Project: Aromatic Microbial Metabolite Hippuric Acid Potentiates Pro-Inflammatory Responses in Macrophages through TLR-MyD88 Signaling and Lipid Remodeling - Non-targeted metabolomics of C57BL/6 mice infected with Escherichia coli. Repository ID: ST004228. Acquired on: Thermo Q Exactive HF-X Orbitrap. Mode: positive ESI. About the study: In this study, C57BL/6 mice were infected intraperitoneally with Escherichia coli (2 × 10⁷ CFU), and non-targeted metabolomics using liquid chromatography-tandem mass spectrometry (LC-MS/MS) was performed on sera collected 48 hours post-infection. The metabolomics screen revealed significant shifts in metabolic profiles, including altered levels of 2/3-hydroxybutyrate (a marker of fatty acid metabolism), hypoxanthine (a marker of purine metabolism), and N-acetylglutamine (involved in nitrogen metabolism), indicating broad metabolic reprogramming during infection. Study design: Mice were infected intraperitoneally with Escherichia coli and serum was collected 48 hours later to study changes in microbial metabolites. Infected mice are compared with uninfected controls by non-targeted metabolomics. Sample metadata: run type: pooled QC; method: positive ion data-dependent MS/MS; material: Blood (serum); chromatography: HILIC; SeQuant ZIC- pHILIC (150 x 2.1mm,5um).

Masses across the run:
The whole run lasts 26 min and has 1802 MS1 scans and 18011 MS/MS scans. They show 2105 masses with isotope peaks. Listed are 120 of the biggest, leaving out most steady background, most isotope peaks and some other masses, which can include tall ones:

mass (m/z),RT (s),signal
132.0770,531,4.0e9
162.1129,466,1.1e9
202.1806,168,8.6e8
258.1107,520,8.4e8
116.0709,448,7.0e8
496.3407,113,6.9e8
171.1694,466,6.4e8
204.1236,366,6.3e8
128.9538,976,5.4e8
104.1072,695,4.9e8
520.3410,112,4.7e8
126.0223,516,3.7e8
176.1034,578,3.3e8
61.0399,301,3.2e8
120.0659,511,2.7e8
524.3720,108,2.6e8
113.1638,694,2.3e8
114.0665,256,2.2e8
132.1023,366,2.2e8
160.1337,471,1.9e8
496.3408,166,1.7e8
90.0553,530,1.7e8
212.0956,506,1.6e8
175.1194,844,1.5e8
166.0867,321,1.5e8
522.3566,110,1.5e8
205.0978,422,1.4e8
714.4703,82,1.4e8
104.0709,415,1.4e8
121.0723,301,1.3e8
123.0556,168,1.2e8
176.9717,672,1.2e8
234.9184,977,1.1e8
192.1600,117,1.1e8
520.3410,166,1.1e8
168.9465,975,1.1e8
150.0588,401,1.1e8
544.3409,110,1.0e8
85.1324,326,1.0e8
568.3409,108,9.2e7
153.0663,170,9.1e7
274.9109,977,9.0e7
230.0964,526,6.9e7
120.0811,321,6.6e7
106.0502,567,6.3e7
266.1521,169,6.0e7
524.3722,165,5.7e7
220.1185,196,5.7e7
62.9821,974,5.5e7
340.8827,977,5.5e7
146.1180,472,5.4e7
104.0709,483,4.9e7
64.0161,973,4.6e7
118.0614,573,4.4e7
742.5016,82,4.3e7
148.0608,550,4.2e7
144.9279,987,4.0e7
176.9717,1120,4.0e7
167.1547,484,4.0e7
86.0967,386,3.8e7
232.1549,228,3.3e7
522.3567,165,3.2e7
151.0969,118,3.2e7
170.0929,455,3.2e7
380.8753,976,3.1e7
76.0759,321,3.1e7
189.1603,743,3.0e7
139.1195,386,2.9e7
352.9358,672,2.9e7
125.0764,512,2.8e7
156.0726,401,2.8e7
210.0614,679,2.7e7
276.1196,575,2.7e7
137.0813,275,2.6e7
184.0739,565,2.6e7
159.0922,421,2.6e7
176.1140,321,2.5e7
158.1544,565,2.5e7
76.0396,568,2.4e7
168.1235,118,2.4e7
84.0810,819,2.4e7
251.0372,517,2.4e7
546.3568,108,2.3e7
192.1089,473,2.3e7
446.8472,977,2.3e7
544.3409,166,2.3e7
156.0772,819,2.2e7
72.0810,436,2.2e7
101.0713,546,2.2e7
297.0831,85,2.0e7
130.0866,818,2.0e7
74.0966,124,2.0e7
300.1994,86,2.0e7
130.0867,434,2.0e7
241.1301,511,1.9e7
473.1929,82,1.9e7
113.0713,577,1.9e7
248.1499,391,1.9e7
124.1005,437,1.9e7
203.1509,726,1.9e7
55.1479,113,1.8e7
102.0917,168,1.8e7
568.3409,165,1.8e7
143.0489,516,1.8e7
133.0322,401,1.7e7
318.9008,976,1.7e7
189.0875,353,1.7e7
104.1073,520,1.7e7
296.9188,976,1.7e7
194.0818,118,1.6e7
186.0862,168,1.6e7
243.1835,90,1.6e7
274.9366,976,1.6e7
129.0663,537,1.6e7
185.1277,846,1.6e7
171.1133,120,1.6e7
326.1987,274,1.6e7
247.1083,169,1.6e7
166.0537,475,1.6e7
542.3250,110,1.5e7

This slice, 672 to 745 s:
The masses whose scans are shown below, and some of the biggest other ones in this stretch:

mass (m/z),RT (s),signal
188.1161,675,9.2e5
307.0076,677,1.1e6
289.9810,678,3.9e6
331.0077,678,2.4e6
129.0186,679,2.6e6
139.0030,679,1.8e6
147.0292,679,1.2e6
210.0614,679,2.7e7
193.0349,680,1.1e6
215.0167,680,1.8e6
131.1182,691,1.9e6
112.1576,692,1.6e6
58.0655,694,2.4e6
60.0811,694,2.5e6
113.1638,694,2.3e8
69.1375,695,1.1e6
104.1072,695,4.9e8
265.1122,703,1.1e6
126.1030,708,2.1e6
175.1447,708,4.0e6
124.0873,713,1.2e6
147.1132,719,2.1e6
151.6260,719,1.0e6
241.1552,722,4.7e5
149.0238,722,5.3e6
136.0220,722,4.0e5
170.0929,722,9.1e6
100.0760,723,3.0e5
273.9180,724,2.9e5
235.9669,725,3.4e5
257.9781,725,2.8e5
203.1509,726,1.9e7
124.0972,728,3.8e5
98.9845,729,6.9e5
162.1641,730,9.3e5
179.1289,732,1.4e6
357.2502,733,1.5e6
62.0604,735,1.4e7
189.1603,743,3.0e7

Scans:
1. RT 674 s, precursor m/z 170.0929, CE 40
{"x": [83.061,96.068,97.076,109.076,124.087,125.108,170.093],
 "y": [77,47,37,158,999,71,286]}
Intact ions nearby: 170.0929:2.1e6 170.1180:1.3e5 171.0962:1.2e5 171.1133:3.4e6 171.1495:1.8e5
[M+H]+ of C7H11N3O2, probably 1-Methyl-L-histidine, Cn1cnc(CC(N)C(=O)O)c1. Class: Carboxylic acids and derivatives.
Ranked candidates for C7H11N3O2 [M+H]+:
1-Methyl-L-histidine, Cn1cnc(CC(N)C(=O)O)c1 0.79
3-methylhistidine, Cn1cncc1CC(N)C(=O)O 0.04
not listed 0.17
Assigned peaks:
170.093 precursor
124.087 C6H10N3+ (CH2O2 lost)
109.076 C6H9N2+ (CH3NO2 lost)
83.061 C4H7N2+ from *c1cn(C)cn1

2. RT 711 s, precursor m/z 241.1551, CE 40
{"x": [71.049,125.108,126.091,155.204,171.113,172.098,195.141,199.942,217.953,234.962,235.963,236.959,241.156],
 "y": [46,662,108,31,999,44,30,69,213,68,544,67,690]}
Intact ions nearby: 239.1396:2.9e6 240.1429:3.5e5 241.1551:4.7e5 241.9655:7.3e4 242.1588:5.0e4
Tentative composition C12H21N2O3+.
Assigned peaks:
241.156 precursor
172.098 C8H14NO3+ (C4H7N lost)
171.113 C8H15N2O2+ (C4H6O lost)
126.091 C7H12NO+
125.108 C7H13N2+
71.049 C4H7O+

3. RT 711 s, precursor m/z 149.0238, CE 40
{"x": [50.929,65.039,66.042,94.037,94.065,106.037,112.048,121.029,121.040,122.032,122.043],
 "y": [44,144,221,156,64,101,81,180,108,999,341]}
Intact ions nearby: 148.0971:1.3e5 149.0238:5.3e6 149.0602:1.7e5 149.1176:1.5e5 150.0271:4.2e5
Tentative composition C8H5O3+. May be an in-source fragment. Much of the strong signal is not assigned to this ion.

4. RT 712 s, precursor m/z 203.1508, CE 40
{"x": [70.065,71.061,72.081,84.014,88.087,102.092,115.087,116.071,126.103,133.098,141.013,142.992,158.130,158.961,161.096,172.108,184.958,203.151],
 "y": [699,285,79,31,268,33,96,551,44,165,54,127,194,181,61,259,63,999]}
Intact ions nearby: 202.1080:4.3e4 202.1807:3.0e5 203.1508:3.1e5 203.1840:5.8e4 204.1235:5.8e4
Tentatively Symmetric dimethylarginine, CN=C(NC)NCCCC(N)C(=O)O (C8H18N4O2, [M+H]+).
Ranked candidates for C8H18N4O2 [M+H]+:
Symmetric dimethylarginine, CN=C(NC)NCCCC(N)C(=O)O 0.51
N,N-dimethylarginine, [H]N=C(NCCCC(N)C(=O)O)N(C)C 0.12
not listed 0.37
Assigned peaks:
203.151 precursor
172.108 C7H14N3O2+ (CH5N lost)
158.130 C7H16N3O+ (CH3NO lost)
133.098 C5H13N2O2+ (C3H6N2 lost)
126.103 C6H12N3+ (C2H7NO2 lost)
116.071 C5H10NO2+ (C3H9N3 lost)
115.087 C5H11N2O+ (C3H8N2O lost)
102.092 C5H12NO+
88.087 C3H10N3+
72.081 C4H10N+
71.061 C3H7N2+
70.065 C4H8N+

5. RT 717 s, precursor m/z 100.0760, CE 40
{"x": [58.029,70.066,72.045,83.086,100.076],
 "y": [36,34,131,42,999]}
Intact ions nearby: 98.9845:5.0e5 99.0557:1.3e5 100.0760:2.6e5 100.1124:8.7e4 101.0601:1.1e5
C5H10NO+; most likely C5H9NO as [M+H]+. No structure assigned.
Ranked candidates for C5H9NO [M+H]+:
Butyl isocyanate, CCCCN=C=O 0.34
1-(oxiran-2-yl)azetidine, C1CN(C2CO2)C1 0.07
not listed 0.59
Assigned peaks:
100.076 precursor
72.045 C3H6NO+ (C2H4 lost)
70.066 C4H8N+ (CH2O lost)
58.029 C2H4NO+ (C3H6 lost)

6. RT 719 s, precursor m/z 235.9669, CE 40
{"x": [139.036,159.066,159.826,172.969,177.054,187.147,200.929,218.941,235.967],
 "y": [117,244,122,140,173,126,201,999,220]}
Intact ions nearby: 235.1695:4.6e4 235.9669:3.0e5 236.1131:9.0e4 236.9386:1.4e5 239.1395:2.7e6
Likely inorganic or metal-containing ion.

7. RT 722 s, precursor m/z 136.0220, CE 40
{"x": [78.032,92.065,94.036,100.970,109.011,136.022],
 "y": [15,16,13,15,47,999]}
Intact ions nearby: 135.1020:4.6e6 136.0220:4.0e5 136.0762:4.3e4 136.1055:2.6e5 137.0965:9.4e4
Ion formula C7H6NS+; adduct and structure open.

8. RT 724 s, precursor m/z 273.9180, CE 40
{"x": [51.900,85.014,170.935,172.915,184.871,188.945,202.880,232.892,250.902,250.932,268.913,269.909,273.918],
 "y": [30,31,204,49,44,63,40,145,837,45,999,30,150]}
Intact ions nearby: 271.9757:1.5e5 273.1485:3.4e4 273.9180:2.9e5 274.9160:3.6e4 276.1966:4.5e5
Likely inorganic or metal-containing ion.

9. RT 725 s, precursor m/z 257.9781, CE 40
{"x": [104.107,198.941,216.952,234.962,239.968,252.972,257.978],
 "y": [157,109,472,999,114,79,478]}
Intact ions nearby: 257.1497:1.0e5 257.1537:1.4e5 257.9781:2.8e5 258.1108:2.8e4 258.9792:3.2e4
Likely inorganic or metal-containing ion.

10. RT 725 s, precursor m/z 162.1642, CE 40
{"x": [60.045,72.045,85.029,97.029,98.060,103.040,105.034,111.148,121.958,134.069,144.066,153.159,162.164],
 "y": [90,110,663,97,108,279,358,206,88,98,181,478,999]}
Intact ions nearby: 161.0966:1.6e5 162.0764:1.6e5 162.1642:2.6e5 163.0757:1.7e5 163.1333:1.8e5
Formula: undetermined. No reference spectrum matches.

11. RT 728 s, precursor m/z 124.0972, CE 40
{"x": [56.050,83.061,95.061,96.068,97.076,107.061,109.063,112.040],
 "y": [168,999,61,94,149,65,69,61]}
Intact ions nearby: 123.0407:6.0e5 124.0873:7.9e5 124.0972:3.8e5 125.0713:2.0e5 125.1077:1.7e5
Formula: undetermined. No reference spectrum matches. The spectrum may be mixed.

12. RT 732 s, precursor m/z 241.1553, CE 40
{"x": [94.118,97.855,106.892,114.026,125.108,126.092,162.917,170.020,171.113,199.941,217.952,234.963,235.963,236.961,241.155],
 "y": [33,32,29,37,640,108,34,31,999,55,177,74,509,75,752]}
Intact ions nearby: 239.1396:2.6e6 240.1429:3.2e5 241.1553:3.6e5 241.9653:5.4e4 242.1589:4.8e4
Tentative composition C12H21N2O3+.
Assigned peaks:
241.155 precursor
171.113 C8H15N2O2+ (C4H6O lost)
126.092 C7H12NO+
125.108 C7H13N2+

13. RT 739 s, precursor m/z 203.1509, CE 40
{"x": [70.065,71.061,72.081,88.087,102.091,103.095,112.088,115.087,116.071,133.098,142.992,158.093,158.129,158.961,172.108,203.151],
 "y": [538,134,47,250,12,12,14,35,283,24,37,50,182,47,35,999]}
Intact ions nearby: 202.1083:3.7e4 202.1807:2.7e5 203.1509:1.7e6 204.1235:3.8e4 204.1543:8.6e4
Tentatively Symmetric dimethylarginine, CN=C(NC)NCCCC(N)C(=O)O (C8H18N4O2, [M+H]+).
Ranked candidates for C8H18N4O2 [M+H]+:
Symmetric dimethylarginine, CN=C(NC)NCCCC(N)C(=O)O 0.53
N,N-dimethylarginine, [H]N=C(NCCCC(N)C(=O)O)N(C)C 0.12
not listed 0.35
Assigned peaks:
203.151 precursor
172.108 C7H14N3O2+ (CH5N lost)
158.129 C7H16N3O+ (CH3NO lost)
158.093 C6H12N3O2+ (C2H7N lost)
133.098 C5H13N2O2+ (C3H6N2 lost)
116.071 C5H10NO2+ (C3H9N3 lost)
115.087 C5H11N2O+ (C3H8N2O lost)
88.087 C3H10N3+
72.081 C4H10N+
71.061 C3H7N2+
70.065 C4H8N+

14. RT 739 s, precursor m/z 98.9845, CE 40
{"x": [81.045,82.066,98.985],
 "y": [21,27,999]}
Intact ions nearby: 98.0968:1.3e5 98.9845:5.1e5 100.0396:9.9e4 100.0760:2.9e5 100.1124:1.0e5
Ion formula H4O4P+; adduct and structure open. May be an in-source fragment.

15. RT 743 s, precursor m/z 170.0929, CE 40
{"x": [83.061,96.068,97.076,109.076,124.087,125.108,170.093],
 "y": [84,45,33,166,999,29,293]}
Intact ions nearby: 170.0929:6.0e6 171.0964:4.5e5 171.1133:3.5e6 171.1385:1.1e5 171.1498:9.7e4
[M+H]+ of C7H11N3O2, probably 1-Methyl-L-histidine, Cn1cnc(CC(N)C(=O)O)c1. Class: Carboxylic acids and derivatives.
Ranked candidates for C7H11N3O2 [M+H]+:
1-Methyl-L-histidine, Cn1cnc(CC(N)C(=O)O)c1 0.79
3-methylhistidine, Cn1cncc1CC(N)C(=O)O 0.04
not listed 0.17
Assigned peaks:
170.093 precursor
124.087 C6H10N3+ (CH2O2 lost)
109.076 C6H9N2+ (CH3NO2 lost)
83.061 C4H7N2+ from *c1cn(C)cn1

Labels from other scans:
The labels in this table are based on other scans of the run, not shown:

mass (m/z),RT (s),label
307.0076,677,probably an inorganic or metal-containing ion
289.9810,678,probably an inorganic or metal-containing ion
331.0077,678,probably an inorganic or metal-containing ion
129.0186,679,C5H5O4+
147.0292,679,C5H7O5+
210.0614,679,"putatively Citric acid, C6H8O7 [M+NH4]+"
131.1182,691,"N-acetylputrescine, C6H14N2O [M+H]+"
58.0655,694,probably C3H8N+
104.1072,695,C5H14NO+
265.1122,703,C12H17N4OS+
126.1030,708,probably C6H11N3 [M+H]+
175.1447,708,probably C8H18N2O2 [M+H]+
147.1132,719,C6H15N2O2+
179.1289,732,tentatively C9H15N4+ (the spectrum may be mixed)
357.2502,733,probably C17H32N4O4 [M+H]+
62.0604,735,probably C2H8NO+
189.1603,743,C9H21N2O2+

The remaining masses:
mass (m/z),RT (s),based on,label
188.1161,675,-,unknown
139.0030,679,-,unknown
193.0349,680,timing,probably [M+H]+ of the molecule that gives 210.0614 (putatively Citric acid)
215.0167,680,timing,probably [M+Na]+ of the molecule that gives 210.0614 (putatively Citric acid)
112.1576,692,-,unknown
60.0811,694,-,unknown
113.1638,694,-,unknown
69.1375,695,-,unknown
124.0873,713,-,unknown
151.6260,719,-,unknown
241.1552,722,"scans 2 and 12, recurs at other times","tentatively C12H21N2O3+ (perhaps background, or a peak's tail)"
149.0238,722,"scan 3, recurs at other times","tentatively C8H5O3+ (the spectrum may be mixed) (perhaps background, or a peak's tail)"
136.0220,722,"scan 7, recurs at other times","probably C7H6NS+ (perhaps background, or a peak's tail)"
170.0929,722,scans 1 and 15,"likely 1-Methyl-L-histidine, C7H11N3O2 [M+H]+"
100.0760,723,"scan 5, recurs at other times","probably C5H9NO [M+H]+ (perhaps background, or a peak's tail)"
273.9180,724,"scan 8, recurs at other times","probably an inorganic or metal-containing ion (perhaps background, or a peak's tail)"
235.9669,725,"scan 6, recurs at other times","probably an inorganic or metal-containing ion (perhaps background, or a peak's tail)"
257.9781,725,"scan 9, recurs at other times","probably an inorganic or metal-containing ion (perhaps background, or a peak's tail)"
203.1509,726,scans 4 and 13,"tentatively Symmetric dimethylarginine, C8H18N4O2 [M+H]+"
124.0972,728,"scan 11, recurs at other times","unknown (perhaps background, or a peak's tail)"
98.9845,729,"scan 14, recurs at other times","probably H4O4P+ (perhaps background, or a peak's tail)"
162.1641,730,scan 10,unknown

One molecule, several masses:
- At 679 s, 3 masses probably come from one molecule, putatively Citric acid (C6H8O7): 210.0614 [M+NH4]+, 193.0349 [M+H]+ and 215.0167 [M+Na]+.